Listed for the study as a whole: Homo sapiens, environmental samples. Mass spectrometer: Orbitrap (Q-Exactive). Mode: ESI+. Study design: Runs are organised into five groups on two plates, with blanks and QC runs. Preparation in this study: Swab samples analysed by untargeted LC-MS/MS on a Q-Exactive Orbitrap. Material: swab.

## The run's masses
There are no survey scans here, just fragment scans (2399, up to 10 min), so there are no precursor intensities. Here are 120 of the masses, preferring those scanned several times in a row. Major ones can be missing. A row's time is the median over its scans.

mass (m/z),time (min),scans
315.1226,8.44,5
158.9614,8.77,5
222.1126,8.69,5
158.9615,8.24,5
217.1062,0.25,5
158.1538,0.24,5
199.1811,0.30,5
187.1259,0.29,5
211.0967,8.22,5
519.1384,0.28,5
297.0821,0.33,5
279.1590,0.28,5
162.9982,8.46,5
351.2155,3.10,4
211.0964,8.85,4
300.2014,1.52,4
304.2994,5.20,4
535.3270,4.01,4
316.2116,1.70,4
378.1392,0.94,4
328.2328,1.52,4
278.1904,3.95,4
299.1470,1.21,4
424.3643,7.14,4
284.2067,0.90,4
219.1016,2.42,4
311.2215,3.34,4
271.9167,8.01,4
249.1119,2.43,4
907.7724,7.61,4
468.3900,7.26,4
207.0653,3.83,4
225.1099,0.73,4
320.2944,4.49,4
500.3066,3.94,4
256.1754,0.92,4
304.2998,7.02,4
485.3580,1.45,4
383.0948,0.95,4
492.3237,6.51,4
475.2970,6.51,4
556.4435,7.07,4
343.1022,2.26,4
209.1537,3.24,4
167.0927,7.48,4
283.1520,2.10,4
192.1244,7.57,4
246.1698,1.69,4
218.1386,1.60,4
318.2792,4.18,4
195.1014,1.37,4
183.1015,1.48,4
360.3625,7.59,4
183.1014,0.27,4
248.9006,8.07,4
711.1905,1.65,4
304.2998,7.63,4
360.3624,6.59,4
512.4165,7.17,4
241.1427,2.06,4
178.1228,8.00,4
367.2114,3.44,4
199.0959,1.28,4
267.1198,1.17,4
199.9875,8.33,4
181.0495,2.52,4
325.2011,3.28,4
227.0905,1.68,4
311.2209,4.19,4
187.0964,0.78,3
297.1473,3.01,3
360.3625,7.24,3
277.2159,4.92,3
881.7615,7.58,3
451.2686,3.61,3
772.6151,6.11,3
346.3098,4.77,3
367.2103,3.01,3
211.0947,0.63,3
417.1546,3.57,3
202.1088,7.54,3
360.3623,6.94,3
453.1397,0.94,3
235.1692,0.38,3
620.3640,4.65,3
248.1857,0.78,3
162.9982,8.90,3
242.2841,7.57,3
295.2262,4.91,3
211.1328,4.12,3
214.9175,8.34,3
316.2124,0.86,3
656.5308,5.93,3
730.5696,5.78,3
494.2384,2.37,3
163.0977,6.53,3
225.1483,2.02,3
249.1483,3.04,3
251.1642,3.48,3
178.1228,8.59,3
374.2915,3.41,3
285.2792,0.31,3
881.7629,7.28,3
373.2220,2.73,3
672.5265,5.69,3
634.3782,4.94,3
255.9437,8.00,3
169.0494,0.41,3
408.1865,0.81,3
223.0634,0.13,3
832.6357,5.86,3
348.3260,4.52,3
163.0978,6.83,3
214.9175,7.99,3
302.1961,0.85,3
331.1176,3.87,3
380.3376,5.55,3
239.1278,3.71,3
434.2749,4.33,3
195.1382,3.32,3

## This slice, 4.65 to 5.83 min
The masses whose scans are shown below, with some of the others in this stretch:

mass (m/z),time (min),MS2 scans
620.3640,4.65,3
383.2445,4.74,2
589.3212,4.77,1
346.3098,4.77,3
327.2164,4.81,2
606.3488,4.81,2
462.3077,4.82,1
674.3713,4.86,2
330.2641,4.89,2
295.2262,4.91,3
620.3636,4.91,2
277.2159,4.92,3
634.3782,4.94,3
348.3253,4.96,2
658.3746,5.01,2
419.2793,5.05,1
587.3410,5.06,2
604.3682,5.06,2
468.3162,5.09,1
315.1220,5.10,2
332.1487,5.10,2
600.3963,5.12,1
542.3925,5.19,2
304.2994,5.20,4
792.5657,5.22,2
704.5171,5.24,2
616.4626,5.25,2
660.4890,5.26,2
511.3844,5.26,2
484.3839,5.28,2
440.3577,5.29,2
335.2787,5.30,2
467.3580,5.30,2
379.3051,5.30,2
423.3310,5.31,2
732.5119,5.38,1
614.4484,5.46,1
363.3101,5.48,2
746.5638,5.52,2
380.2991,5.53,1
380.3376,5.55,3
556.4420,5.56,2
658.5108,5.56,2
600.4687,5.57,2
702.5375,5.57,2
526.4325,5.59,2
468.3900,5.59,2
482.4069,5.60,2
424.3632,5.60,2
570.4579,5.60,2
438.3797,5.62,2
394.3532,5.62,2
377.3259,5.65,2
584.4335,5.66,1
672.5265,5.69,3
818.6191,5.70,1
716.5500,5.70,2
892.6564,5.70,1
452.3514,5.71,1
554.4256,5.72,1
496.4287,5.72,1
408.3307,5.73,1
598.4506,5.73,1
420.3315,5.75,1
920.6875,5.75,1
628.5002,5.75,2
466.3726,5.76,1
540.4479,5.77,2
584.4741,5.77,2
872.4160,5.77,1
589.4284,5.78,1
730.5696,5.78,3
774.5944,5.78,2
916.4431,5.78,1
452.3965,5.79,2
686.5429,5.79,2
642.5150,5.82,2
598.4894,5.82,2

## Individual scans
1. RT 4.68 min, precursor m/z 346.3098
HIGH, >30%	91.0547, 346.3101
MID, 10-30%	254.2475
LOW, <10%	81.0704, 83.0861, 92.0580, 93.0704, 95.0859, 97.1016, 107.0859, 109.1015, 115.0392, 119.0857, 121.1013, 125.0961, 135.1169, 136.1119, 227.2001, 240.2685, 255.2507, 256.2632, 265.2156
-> Ion C23H40NO+, likely [M]+ of C23H40NO; structure open. Likely class: Benzene and substituted derivatives.
Peak formulas, by exact mass:
346.3101 = C23H40NO+ (precursor)
256.2632 = C16H34NO+
254.2475 = C16H32NO+
119.0857 = C9H11+
95.0859 = C7H11+
91.0547 = C7H7+
Structure candidates for C23H40NO [M]+, most likely first:
CC(=O)CCCCCCCCCCCC[N+](C)(C)Cc1ccccc1 (0.25)
none of these (0.75)

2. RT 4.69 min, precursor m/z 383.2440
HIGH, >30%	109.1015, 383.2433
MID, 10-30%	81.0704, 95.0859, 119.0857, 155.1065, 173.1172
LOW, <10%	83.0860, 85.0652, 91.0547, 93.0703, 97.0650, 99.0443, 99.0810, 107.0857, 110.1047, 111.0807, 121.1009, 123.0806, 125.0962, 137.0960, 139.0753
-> Ion formula probably C21H35O6+.
Peak formulas, by exact mass:
383.2433 = C21H35O6+ (precursor)
173.1172 = C9H17O3+
155.1065 = C9H15O2+
139.0753 = C8H11O2+
137.0960 = C9H13O+
125.0962 = C8H13O+
123.0806 = C8H11O+
121.1009 = C9H13+
119.0857 = C9H11+
111.0807 = C7H11O+
109.1015 = C8H13+
107.0857 = C8H11+
99.0810 = C6H11O+
99.0443 = C5H7O2+
97.0650 = C6H9O+
95.0859 = C7H11+
93.0703 = C7H9+
91.0547 = C7H7+
85.0652 = C5H9O+
83.0860 = C6H11+
81.0704 = C6H9+

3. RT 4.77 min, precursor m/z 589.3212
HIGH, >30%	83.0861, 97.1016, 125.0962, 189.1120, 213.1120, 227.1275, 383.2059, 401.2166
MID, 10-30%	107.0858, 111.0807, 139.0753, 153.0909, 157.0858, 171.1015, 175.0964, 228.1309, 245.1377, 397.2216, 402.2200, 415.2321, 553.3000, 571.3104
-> The ion is C29H49O12+. Likely class: Glycerolipids.
Peak formulas, by exact mass:
571.3104 = C29H47O11+
553.3000 = C29H45O10+
415.2321 = C21H35O8+
401.2166 = C20H33O8+
397.2216 = C21H33O7+
383.2059 = C20H31O7+
245.1377 = C12H21O5+
227.1275 = C12H19O4+
213.1120 = C11H17O4+
189.1120 = C9H17O4+
175.0964 = C8H15O4+
171.1015 = C9H15O3+
157.0858 = C8H13O3+
153.0909 = C9H13O2+
139.0753 = C8H11O2+
125.0962 = C8H13O+
111.0807 = C7H11O+
107.0858 = C8H11+
97.1016 = C7H13+
83.0861 = C6H11+

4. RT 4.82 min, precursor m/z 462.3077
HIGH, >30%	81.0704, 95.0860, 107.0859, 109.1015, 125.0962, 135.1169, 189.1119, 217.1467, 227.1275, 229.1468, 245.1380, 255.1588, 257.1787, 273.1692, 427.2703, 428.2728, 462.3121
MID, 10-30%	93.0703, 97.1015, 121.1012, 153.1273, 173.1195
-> Mass differences fit H2O + NH3 to 427.2703. Low-mass fragments fit 153.1273 C10H17O+, 135.1169 C10H15+, 125.0962 C8H13O+, 121.1012 C9H13+, 109.1015 C8H13+, 107.0859 C8H11+, 97.1015 C7H13+, 95.0860 C7H11+, 93.0703 C7H9+, 81.0704 C6H9+. Ranked ion formulas (unconfirmed): C23H44NO8+, score 0.20. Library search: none.

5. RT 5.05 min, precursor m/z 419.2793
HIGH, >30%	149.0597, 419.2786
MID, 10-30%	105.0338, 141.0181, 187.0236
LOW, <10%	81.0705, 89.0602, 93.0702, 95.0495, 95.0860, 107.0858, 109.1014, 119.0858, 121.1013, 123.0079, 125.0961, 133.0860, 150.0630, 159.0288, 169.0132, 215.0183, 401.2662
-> The ion is best explained as C25H39O5+.
Peak formulas, by exact mass:
419.2786 = C25H39O5+ (precursor)
169.0132 = C7H5O5+
159.0288 = C6H7O5+
149.0597 = C9H9O2+
141.0181 = C6H5O4+
107.0858 = C8H11+
105.0338 = C7H5O+
95.0860 = C7H11+
93.0702 = C7H9+
81.0705 = C6H9+

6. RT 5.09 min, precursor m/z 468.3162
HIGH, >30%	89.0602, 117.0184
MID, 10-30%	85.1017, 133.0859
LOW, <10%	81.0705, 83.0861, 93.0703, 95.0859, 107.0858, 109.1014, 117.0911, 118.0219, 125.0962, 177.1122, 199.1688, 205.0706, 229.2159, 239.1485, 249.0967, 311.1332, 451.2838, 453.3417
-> Ion C22H46NO9+, likely [M+NH4]+ of C22H42O9; structure open.
Peak formulas, by exact mass:
311.1332 = C12H23O9+
249.0967 = C10H17O7+
229.2159 = C14H29O2+
205.0706 = C8H13O6+
177.1122 = C8H17O4+
133.0859 = C6H13O3+
117.0184 = C4H5O4+
89.0602 = C4H9O2+
85.1017 = C6H13+
Structure candidates for C22H42O9 [M+NH4]+, most likely first:
CCCCCCCCCCOCCOCCOCCOCCOCCOC(=O)C(=O)O (in silico) (0.13)
none of these (0.87)

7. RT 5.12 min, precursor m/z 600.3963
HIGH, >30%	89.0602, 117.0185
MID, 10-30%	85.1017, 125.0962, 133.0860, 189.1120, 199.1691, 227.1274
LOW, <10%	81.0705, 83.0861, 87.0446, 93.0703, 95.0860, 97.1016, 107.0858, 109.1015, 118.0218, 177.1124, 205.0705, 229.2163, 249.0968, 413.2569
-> Low-mass fragments fit 133.0860 C6H13O3+, 125.0962 C8H13O+, 117.0185 C4H5O4+, 109.1015 C8H13+, 107.0858 C8H11+, 97.1016 C7H13+, 95.0860 C7H11+, 93.0703 C7H9+, 89.0602 C4H9O2+, 87.0446 C4H7O2+, 85.1017 C6H13+, 83.0861 C6H11+, 81.0705 C6H9+. No confident formula. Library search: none.

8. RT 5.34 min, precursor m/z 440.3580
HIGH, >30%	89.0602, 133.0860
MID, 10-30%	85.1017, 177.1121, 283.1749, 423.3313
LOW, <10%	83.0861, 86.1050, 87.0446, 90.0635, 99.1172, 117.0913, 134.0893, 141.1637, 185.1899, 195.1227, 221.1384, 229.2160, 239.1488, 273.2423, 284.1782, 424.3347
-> [M+NH4]+ of C22H46O7; a weak lead is CCCCCCCCCCOCCOCCOCCOCCOCCOCCO or something close to it. Likely class: Organooxygen compounds.
Peak formulas, by exact mass:
423.3313 = C22H47O7+
283.1749 = C12H27O7+
229.2160 = C14H29O2+
177.1121 = C8H17O4+
133.0860 = C6H13O3+
89.0602 = C4H9O2+
85.1017 = C6H13+
Structure candidates for C22H46O7 [M+NH4]+, most likely first:
CCCCCCCCCCOCCOCCOCCOCCOCCOCCO (0.40)
CC(C)CCCCCCCOCCOCCOCCOCCOCCOCCO (0.06)
none of these (0.54)

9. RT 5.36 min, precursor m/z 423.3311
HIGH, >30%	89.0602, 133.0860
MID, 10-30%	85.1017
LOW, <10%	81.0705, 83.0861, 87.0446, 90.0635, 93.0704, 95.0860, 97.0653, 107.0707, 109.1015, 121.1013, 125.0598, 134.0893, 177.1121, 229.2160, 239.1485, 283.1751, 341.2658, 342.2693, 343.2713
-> Comes out with scan 8, and the two masses fit one molecule, C22H46O7, as [M+NH4]+ there and [M+H]+ here. That would make the ion C22H47O7+.
Peak formulas, by exact mass:
177.1121 = C8H17O4+
133.0860 = C6H13O3+
109.1015 = C8H13+
97.0653 = C6H9O+
95.0860 = C7H11+
89.0602 = C4H9O2+
87.0446 = C4H7O2+
85.1017 = C6H13+
83.0861 = C6H11+
81.0705 = C6H9+

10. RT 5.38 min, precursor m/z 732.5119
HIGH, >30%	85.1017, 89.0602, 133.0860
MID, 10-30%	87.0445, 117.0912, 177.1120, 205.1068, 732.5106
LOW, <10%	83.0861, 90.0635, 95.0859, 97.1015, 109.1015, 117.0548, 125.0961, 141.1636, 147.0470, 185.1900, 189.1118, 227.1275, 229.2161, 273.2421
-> Ion formula probably C35H74NO14+.
Peak formulas, by exact mass:
732.5106 = C35H74NO14+ (precursor)
273.2421 = C16H33O3+
229.2161 = C14H29O2+
227.1275 = C12H19O4+
205.1068 = C9H17O5+
189.1118 = C9H17O4+
185.1900 = C12H25O+
177.1120 = C8H17O4+
141.1636 = C10H21+
133.0860 = C6H13O3+
125.0961 = C8H13O+
117.0912 = C6H13O2+
117.0548 = C5H9O3+
109.1015 = C8H13+
97.1015 = C7H13+
95.0859 = C7H11+
89.0602 = C4H9O2+
87.0445 = C4H7O2+
85.1017 = C6H13+
83.0861 = C6H11+
Structure candidates for C35H70O14 [M+NH4]+, most likely first:
CCCCCCCCCCOCCOCCOCCOCCOCCOCCOCCOCCOCCOCCOCCOCCC(=O)O (0.24)
CCCCCCCCCCOCCOCCOCCOCCOCCOCCOCCOCCOCCOCCOCCOCC(=O)OC (0.15)
none of these (0.61)

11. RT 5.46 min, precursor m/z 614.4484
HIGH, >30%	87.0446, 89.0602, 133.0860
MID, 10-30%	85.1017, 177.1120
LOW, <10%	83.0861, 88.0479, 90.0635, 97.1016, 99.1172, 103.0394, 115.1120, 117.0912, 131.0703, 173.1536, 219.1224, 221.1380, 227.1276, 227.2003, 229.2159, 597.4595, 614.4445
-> Ion C30H64NO11+, likely [M+NH4]+ of C30H60O11; structure open. Likely class: Carboxylic acids and derivatives.
Peak formulas, by exact mass:
614.4445 = C30H64NO11+ (precursor)
177.1120 = C8H17O4+
173.1536 = C10H21O2+
133.0860 = C6H13O3+
131.0703 = C6H11O3+
117.0912 = C6H13O2+
103.0394 = C4H7O3+
89.0602 = C4H9O2+
87.0446 = C4H7O2+
85.1017 = C6H13+
Structure candidates for C30H60O11 [M+NH4]+, most likely first:
CCCCCCCCCCOCCOCCOCCOCCOCCOCCOCCOCCOCCOC(C)=O (0.49)
none of these (0.51)

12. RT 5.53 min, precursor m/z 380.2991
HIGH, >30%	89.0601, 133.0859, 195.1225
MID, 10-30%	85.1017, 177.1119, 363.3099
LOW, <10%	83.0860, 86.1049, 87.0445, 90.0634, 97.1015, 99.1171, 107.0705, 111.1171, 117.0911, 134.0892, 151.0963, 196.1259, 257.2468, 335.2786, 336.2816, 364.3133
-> Ion C19H42NO6+, likely [M+NH4]+ of C19H38O6; structure open. Likely class: Carboxylic acids and derivatives.
Peak formulas, by exact mass:
335.2786 = C18H39O5+
195.1225 = C8H19O5+
177.1119 = C8H17O4+
151.0963 = C6H15O4+
133.0859 = C6H13O3+
107.0705 = C4H11O3+
89.0601 = C4H9O2+
85.1017 = C6H13+
Structure candidates for C19H38O6 [M+NH4]+, most likely first:
CCCCCCCCCCOCCOCCOCCOCCOC=O (in silico) (0.18)
none of these (0.82)

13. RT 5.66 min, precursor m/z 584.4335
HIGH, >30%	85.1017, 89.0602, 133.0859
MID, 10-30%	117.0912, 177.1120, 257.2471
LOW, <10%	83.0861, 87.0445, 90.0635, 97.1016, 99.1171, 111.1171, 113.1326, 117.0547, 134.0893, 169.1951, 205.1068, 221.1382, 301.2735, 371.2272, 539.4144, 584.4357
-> Ion C29H62NO10+, likely [M+NH4]+ of C29H58O10; structure open. Likely class: Carboxylic acids and derivatives.
Peak formulas, by exact mass:
584.4357 = C29H62NO10+ (precursor)
539.4144 = C28H59O9+
371.2272 = C16H35O9+
301.2735 = C18H37O3+
257.2471 = C16H33O2+
205.1068 = C9H17O5+
177.1120 = C8H17O4+
133.0859 = C6H13O3+
117.0912 = C6H13O2+
111.1171 = C8H15+
99.1171 = C7H15+
97.1016 = C7H13+
89.0602 = C4H9O2+
87.0445 = C4H7O2+
85.1017 = C6H13+
Structure candidates for C29H58O10 [M+NH4]+, most likely first:
CCCCCCCCCCCCOCCOCCOCCOCCOCCOCCOCCOCCOC=O (in silico) (0.12)
CCCCCCCCCCCCOCCOCCOCCOCCOCCOCCOCCOCCC(=O)O (0.03)
none of these (0.85)

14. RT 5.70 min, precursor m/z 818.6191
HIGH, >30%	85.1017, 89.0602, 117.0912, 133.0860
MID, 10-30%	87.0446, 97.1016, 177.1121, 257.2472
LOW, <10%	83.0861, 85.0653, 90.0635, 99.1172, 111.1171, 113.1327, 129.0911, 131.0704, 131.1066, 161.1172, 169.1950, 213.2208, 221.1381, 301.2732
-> Ion C41H88NO14+, likely [M+NH4]+ of C41H84O14; structure open. Likely class: Organooxygen compounds.
Peak formulas, by exact mass:
301.2732 = C18H37O3+
257.2472 = C16H33O2+
177.1121 = C8H17O4+
169.1950 = C12H25+
161.1172 = C8H17O3+
133.0860 = C6H13O3+
117.0912 = C6H13O2+
113.1327 = C8H17+
111.1171 = C8H15+
99.1172 = C7H15+
97.1016 = C7H13+
89.0602 = C4H9O2+
87.0446 = C4H7O2+
85.1017 = C6H13+
83.0861 = C6H11+
Structure candidates for C41H84O14 [M+NH4]+, most likely first:
CCCCCCCCCCOCC(C)OCC(C)OCC(C)OCC(C)OCC(C)OCCOCCOCCOCCOCCOCCOCCOCCO (in silico) (0.21)
none of these (0.79)

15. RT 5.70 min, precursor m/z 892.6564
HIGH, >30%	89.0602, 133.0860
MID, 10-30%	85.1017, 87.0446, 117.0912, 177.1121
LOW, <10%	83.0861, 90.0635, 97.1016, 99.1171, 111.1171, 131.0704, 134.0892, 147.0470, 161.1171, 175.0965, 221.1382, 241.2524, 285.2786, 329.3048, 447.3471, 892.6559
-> [M+NH4]+ of C44H90O16; a weak lead is CCCCCCCCCCCCCCOCCOCCOCCOCCOCCOCCOCCOCCOCCOCCOCCOCCOCCOCCOCCO or something close to it.
Peak formulas, by exact mass:
892.6559 = C44H94NO16+ (precursor)
285.2786 = C18H37O2+
177.1121 = C8H17O4+
133.0860 = C6H13O3+
131.0704 = C6H11O3+
117.0912 = C6H13O2+
97.1016 = C7H13+
89.0602 = C4H9O2+
87.0446 = C4H7O2+
85.1017 = C6H13+
Structure candidates for C44H90O16 [M+NH4]+, most likely first:
CCCCCCCCCCCCCCOCCOCCOCCOCCOCCOCCOCCOCCOCCOCCOCCOCCOCCOCCOCCO (0.33)
none of these (0.67)

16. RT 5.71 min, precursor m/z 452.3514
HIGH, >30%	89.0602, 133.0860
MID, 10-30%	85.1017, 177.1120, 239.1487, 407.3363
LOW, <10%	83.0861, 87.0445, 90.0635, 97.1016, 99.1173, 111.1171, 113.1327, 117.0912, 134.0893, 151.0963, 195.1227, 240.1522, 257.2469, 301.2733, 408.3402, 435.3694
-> Ion formula probably C30H46NO2+. A better scan would help confirm this.
Peak formulas, by exact mass:
257.2469 = C16H33O2+
117.0912 = C6H13O2+
111.1171 = C8H15+
99.1173 = C7H15+
97.1016 = C7H13+
85.1017 = C6H13+
83.0861 = C6H11+

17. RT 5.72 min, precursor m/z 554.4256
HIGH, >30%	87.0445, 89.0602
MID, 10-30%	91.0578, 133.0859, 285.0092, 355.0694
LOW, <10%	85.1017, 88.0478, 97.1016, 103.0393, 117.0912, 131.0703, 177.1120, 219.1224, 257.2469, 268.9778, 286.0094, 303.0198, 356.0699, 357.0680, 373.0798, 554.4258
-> Ion C28H60NO9+, likely [M+NH4]+ of C28H56O9; structure open.
Peak formulas, by exact mass:
554.4258 = C28H60NO9+ (precursor)
177.1120 = C8H17O4+
133.0859 = C6H13O3+
103.0393 = C4H7O3+
89.0602 = C4H9O2+
87.0445 = C4H7O2+
85.1017 = C6H13+
Structure candidates for C28H56O9 [M+NH4]+, most likely first:
CCCCCCCCCCCCOCCOCCOCCOCCOCCOCCOCCOC(C)=O (0.38)
none of these (0.62)

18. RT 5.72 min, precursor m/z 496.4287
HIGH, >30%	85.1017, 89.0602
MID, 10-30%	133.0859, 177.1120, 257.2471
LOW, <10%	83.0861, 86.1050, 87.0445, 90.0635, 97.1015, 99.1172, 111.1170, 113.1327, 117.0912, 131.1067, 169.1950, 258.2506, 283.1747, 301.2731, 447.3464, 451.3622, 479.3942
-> Low-mass fragments fit 133.0859 C6H13O3+, 131.1067 C7H15O2+, 117.0912 C6H13O2+, 97.1015 C7H13+, 89.0602 C4H9O2+, 87.0445 C4H7O2+, 85.1017 C6H13+. No confident formula. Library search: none.

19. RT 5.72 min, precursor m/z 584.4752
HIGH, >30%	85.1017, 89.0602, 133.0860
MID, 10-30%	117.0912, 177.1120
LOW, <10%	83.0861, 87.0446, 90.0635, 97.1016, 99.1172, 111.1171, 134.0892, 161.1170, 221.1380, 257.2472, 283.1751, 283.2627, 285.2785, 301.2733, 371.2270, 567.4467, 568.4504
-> [M+NH4]+ of C30H62O9; a weak lead is CCCCCCCCCCCCCCOCCOCCOCCOCCOCCOCCOCCOCCO or something close to it. Likely class: Organooxygen compounds.
Peak formulas, by exact mass:
567.4467 = C30H63O9+
371.2270 = C16H35O9+
257.2472 = C16H33O2+
221.1380 = C10H21O5+
177.1120 = C8H17O4+
133.0860 = C6H13O3+
117.0912 = C6H13O2+
111.1171 = C8H15+
99.1172 = C7H15+
97.1016 = C7H13+
89.0602 = C4H9O2+
87.0446 = C4H7O2+
85.1017 = C6H13+

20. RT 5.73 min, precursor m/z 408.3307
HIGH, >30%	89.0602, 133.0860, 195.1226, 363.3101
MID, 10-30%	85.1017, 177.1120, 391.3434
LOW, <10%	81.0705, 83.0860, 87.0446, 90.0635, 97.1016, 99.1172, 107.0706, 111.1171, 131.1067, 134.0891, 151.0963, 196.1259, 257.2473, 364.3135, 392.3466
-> [M+NH4]+ of C21H42O6; a weak lead is 2-[2-[2-(2-dodecoxyethoxy)ethoxy]ethoxy]ethyl formate, CCCCCCCCCCCCOCCOCCOCCOCCOC=O or something close to it. Likely class: Carboxylic acids and derivatives.
Peak formulas, by exact mass:
363.3101 = C20H43O5+
257.2473 = C16H33O2+
195.1226 = C8H19O5+
151.0963 = C6H15O4+
107.0706 = C4H11O3+
97.1016 = C7H13+
85.1017 = C6H13+

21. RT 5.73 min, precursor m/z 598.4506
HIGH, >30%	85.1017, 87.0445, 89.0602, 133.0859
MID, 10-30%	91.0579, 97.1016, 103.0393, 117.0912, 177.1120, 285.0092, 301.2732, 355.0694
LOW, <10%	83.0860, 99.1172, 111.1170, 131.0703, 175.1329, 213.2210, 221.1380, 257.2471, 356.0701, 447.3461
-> Ion C30H64NO10+, likely [M+NH4]+ of C30H60O10; structure open.
Peak formulas, by exact mass:
301.2732 = C18H37O3+
257.2471 = C16H33O2+
221.1380 = C10H21O5+
213.2210 = C14H29O+
177.1120 = C8H17O4+
175.1329 = C9H19O3+
133.0859 = C6H13O3+
131.0703 = C6H11O3+
117.0912 = C6H13O2+
111.1170 = C8H15+
103.0393 = C4H7O3+
99.1172 = C7H15+
97.1016 = C7H13+
89.0602 = C4H9O2+
87.0445 = C4H7O2+
85.1017 = C6H13+
83.0860 = C6H11+
Structure candidates for C30H60O10 [M+NH4]+, most likely first:
CCCCCCCCCCCCOCCOCCOCCOCCOCCOCCOCCOCCOC(C)=O (0.53)
CCCCCCCCCCCCOC=COCCOCCOCCOCCOCCOCCOCCOCCO (in silico) (0.03)
none of these (0.44)

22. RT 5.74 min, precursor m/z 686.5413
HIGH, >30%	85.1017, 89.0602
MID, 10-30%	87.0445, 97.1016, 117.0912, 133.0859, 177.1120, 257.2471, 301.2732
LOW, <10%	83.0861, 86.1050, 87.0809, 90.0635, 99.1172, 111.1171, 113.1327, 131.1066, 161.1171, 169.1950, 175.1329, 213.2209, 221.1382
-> [M+NH4]+ of C35H72O11; a weak lead is CCCCCCCCCCCCCCCOCCOCCOCCOCCOCCOCCOCCOCCOCCOCCO or something close to it. Likely class: Organooxygen compounds.
Peak formulas, by exact mass:
301.2732 = C18H37O3+
257.2471 = C16H33O2+
221.1382 = C10H21O5+
213.2209 = C14H29O+
177.1120 = C8H17O4+
169.1950 = C12H25+
161.1171 = C8H17O3+
133.0859 = C6H13O3+
131.1066 = C7H15O2+
117.0912 = C6H13O2+
113.1327 = C8H17+
111.1171 = C8H15+
99.1172 = C7H15+
97.1016 = C7H13+
89.0602 = C4H9O2+
87.0445 = C4H7O2+
85.1017 = C6H13+
83.0861 = C6H11+

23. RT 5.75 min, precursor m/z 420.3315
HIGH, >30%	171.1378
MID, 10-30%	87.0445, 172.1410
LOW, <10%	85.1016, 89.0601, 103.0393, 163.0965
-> Ion C22H46NO6+, likely [M+NH4]+ of C22H42O6; structure open. A better scan would help confirm this.
Peak formulas, by exact mass:
171.1378 = C10H19O2+
87.0445 = C4H7O2+
Structure candidates for C22H42O6 [M+NH4]+, most likely first:
2-[2-(2-octanoyloxyethoxy)ethoxy]ethyl octanoate, CCCCCCCC(=O)OCCOCCOCCOC(=O)CCCCCCC (0.15)
Triethylene glycol bis(2-ethylhexanoate), CCCCC(CC)C(=O)OCCOCCOCCOC(=O)C(CC)CCCC (0.04)
Span 40, CCCCCCCCCCCCCCCC(=O)OCC(O)C1OCC(O)C1O (0.04)
none of these (0.77)

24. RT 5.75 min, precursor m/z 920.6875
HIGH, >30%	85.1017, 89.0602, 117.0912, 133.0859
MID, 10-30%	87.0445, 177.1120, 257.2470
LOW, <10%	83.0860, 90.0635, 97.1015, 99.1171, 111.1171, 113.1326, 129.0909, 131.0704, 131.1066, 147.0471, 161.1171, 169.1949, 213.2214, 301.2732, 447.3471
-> [M+NH4]+ of C46H94O16; a weak lead is CCCCCCCCCCCCCCCCOCCOCCOCCOCCOCCOCCOCCOCCOCCOCCOCCOCCOCCOCCOCCO or something close to it. Likely class: Organooxygen compounds.
Peak formulas, by exact mass:
301.2732 = C18H37O3+
257.2470 = C16H33O2+
213.2214 = C14H29O+
177.1120 = C8H17O4+
169.1949 = C12H25+
161.1171 = C8H17O3+
133.0859 = C6H13O3+
129.0909 = C7H13O2+
117.0912 = C6H13O2+
111.1171 = C8H15+
99.1171 = C7H15+
97.1015 = C7H13+
89.0602 = C4H9O2+
87.0445 = C4H7O2+
85.1017 = C6H13+
83.0860 = C6H11+
Structure candidates for C46H94O16 [M+NH4]+, most likely first:
CCCCCCCCCCCCCCCCOCCOCCOCCOCCOCCOCCOCCOCCOCCOCCOCCOCCOCCOCCOCCO (0.37)
none of these (0.63)

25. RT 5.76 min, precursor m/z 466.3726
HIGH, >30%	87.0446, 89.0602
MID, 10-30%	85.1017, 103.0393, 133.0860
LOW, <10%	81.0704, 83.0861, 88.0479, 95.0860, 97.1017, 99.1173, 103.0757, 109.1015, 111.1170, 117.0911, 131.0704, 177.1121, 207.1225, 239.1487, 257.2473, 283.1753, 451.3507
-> Ion formula probably C24H52NO7+.
Peak formulas, by exact mass:
103.0757 = C5H11O2+
103.0393 = C4H7O3+
97.1017 = C7H13+
87.0446 = C4H7O2+
85.1017 = C6H13+
Structure candidates for C24H48O7 [M+NH4]+, most likely first:
CCCCCCCCCCCCCCOCCOCCOCCOCCOCC(=O)O (0.31)
none of these (0.69)

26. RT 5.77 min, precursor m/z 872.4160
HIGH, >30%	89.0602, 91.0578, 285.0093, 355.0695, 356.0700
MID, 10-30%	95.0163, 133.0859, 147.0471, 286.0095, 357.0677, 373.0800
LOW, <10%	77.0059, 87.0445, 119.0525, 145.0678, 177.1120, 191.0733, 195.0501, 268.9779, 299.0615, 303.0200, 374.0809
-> Likely siloxane background ion. A better scan would help confirm this.

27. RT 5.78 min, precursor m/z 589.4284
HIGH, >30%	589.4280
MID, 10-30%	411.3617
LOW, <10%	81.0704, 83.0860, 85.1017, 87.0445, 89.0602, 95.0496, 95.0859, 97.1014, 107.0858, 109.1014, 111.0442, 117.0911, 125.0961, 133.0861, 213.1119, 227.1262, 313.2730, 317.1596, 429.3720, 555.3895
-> Elutes with scan 19, and the two masses fit one molecule, C30H62O9, as [M+NH4]+ there and [M+Na]+ here. That would make the ion C30H62NaO9+.
Peak formulas, by exact mass:
589.4280 = C30H62NaO9+ (precursor)
313.2730 = C19H37O3+
227.1262 = C10H20NaO4+
213.1119 = C11H17O4+
133.0861 = C6H13O3+
125.0961 = C8H13O+
117.0911 = C6H13O2+
111.0442 = C6H7O2+
109.1014 = C8H13+
107.0858 = C8H11+
97.1014 = C7H13+
95.0859 = C7H11+
95.0496 = C6H7O+
89.0602 = C4H9O2+
87.0445 = C4H7O2+
85.1017 = C6H13+
83.0860 = C6H11+
81.0704 = C6H9+

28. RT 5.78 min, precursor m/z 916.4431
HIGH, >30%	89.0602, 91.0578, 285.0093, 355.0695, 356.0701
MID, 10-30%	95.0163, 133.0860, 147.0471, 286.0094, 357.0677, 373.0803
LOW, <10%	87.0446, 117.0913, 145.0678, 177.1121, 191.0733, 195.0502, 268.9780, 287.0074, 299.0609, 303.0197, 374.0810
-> Low-mass fragments fit 133.0860 C6H13O3+, 89.0602 C4H9O2+, 87.0446 C4H7O2+. No confident formula. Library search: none.

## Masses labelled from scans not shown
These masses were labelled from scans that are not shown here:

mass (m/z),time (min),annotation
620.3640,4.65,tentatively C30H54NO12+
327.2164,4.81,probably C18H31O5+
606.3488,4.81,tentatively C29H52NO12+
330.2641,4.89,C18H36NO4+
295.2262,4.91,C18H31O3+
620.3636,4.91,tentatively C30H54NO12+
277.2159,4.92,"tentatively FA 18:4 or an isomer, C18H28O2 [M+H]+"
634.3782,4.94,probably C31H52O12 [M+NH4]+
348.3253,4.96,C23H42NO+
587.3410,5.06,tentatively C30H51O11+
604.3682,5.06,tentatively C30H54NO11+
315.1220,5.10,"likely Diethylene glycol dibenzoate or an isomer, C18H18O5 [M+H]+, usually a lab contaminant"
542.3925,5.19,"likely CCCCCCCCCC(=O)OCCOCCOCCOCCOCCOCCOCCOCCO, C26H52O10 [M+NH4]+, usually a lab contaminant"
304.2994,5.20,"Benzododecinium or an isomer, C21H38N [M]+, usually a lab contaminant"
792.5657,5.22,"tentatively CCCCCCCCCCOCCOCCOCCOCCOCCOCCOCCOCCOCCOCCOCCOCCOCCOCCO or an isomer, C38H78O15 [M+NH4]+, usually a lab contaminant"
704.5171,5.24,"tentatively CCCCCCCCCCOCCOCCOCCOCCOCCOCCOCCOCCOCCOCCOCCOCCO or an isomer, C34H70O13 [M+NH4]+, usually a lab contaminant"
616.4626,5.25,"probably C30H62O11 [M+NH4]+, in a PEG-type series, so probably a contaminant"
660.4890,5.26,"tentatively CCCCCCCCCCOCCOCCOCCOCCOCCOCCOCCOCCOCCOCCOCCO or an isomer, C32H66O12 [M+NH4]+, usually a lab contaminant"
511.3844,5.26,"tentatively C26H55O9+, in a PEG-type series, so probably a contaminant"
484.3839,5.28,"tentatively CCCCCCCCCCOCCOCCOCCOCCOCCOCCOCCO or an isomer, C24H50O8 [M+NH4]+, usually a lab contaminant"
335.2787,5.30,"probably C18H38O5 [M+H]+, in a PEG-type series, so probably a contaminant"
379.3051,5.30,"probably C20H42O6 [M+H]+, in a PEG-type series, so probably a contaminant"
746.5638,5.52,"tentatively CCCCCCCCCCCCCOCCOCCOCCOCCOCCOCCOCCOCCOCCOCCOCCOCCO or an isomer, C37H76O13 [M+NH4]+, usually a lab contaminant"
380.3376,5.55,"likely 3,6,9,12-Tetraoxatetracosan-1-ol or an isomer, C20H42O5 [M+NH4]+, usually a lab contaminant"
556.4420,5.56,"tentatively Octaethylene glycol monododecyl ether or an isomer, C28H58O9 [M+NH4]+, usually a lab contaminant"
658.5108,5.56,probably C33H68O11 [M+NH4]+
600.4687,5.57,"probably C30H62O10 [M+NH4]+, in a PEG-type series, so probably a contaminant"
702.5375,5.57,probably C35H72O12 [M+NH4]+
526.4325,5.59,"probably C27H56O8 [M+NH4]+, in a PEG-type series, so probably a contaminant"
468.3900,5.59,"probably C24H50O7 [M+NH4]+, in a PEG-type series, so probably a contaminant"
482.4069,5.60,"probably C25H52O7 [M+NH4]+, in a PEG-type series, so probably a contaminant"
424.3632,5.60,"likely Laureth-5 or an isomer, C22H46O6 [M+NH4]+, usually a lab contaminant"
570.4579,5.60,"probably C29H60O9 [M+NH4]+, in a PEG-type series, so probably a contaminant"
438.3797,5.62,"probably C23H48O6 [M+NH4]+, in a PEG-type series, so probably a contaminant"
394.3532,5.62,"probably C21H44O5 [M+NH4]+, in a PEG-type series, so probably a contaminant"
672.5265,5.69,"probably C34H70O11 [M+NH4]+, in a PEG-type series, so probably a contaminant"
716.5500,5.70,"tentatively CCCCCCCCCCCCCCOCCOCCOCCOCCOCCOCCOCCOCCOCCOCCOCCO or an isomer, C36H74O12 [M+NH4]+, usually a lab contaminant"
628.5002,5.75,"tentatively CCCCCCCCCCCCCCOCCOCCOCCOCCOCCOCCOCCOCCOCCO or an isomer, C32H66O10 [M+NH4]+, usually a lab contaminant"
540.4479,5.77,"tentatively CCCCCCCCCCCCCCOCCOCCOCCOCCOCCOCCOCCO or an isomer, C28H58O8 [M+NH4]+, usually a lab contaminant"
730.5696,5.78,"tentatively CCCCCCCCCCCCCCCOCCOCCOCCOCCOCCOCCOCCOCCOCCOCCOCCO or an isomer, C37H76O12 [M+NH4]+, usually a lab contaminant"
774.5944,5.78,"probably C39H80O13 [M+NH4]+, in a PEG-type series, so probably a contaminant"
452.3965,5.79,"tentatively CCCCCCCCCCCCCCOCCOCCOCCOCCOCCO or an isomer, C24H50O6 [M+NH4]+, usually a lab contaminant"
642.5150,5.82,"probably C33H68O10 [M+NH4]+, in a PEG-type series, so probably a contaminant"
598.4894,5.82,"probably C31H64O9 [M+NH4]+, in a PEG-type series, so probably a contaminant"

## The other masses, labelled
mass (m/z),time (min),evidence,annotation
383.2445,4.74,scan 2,tentatively C21H35O6+
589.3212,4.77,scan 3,C29H49O12+
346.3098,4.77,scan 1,probably C23H40NO [M]+
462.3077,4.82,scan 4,unlabelled
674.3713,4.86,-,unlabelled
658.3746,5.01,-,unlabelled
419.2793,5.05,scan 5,C25H39O5+
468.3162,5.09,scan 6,probably C22H42O9 [M+NH4]+
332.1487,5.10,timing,"probably [M+NH4]+ of the molecule that gives 315.1220 (likely Diethylene glycol dibenzoate or an isomer), usually a lab contaminant"
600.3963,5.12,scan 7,unlabelled
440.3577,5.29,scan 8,"tentatively CCCCCCCCCCOCCOCCOCCOCCOCCOCCO or an isomer, C22H46O7 [M+NH4]+, usually a lab contaminant"
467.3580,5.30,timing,"probably [M+H]+ of the molecule that gives 484.3839 (tentatively CCCCCCCCCCOCCOCCOCCOCCOCCOCCOCCO or an isomer), usually a lab contaminant"
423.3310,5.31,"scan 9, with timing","probably [M+H]+ of the molecule that gives 440.3577 (tentatively CCCCCCCCCCOCCOCCOCCOCCOCCOCCO or an isomer), usually a lab contaminant"
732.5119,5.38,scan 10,tentatively C35H74NO14+
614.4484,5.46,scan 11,probably C30H60O11 [M+NH4]+
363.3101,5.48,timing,"probably [M+H]+ of the molecule that gives 380.3376 (likely 3,6,9,12-Tetraoxatetracosan-1-ol or an isomer), usually a lab contaminant"
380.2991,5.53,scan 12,probably C19H38O6 [M+NH4]+
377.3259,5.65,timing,"probably [M+H]+ of the molecule that gives 394.3532 (C21H44O5), in a PEG-type series, so probably a contaminant"
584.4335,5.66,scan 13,probably C29H58O10 [M+NH4]+
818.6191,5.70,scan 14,"probably C41H84O14 [M+NH4]+, in a PEG-type series, so probably a contaminant"
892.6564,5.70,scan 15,"tentatively CCCCCCCCCCCCCCOCCOCCOCCOCCOCCOCCOCCOCCOCCOCCOCCOCCOCCOCCOCCO or an isomer, C44H90O16 [M+NH4]+, usually a lab contaminant"
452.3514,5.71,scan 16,tentatively C30H46NO2+
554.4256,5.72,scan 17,probably C28H56O9 [M+NH4]+
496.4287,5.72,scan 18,unlabelled
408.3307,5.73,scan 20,"tentatively 2-[2-[2-(2-dodecoxyethoxy)ethoxy]ethoxy]ethyl formate or an isomer, C21H42O6 [M+NH4]+, usually a lab contaminant"
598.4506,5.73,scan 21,probably C30H60O10 [M+NH4]+
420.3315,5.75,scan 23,probably C22H42O6 [M+NH4]+
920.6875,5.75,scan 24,"tentatively CCCCCCCCCCCCCCCCOCCOCCOCCOCCOCCOCCOCCOCCOCCOCCOCCOCCOCCOCCOCCO or an isomer, C46H94O16 [M+NH4]+, usually a lab contaminant"
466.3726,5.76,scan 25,tentatively C24H52NO7+
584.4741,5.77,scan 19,"tentatively CCCCCCCCCCCCCCOCCOCCOCCOCCOCCOCCOCCOCCO or an isomer, C30H62O9 [M+NH4]+, usually a lab contaminant"
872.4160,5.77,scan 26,probably a siloxane background ion
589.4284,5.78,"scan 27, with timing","probably [M+Na]+ of the molecule that gives 584.4741 (tentatively CCCCCCCCCCCCCCOCCOCCOCCOCCOCCOCCOCCOCCO or an isomer), usually a lab contaminant"
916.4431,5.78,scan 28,unlabelled
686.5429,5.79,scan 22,"tentatively CCCCCCCCCCCCCCCOCCOCCOCCOCCOCCOCCOCCOCCOCCOCCO or an isomer, C35H72O11 [M+NH4]+, usually a lab contaminant"

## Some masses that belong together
- At 5.10 min, 2 masses probably come from one molecule, likely Diethylene glycol dibenzoate or an isomer (C18H18O5), usually a lab contaminant: 315.1220 [M+H]+ and 332.1487 [M+NH4]+.
- At 5.28 min, 2 masses probably come from one molecule, tentatively CCCCCCCCCCOCCOCCOCCOCCOCCOCCOCCO or an isomer (C24H50O8), usually a lab contaminant: 484.3839 [M+NH4]+ and 467.3580 [M+H]+.
- At 5.29 min, 2 masses probably come from one molecule, tentatively CCCCCCCCCCOCCOCCOCCOCCOCCOCCO or an isomer (C22H46O7), usually a lab contaminant: 440.3577 [M+NH4]+ and 423.3310 [M+H]+.
- At 5.55 min, 2 masses probably come from one molecule, likely 3,6,9,12-Tetraoxatetracosan-1-ol or an isomer (C20H42O5), usually a lab contaminant: 380.3376 [M+NH4]+ and 363.3101 [M+H]+.
- At 5.62 min, 2 masses probably come from one molecule, C21H44O5, in a PEG-type series, so probably a contaminant: 394.3532 [M+NH4]+ and 377.3259 [M+H]+.
- At 5.77 min, 2 masses probably come from one molecule, tentatively CCCCCCCCCCCCCCOCCOCCOCCOCCOCCOCCOCCOCCO or an isomer (C30H62O9), usually a lab contaminant: 584.4741 [M+NH4]+ and 589.4284 [M+Na]+.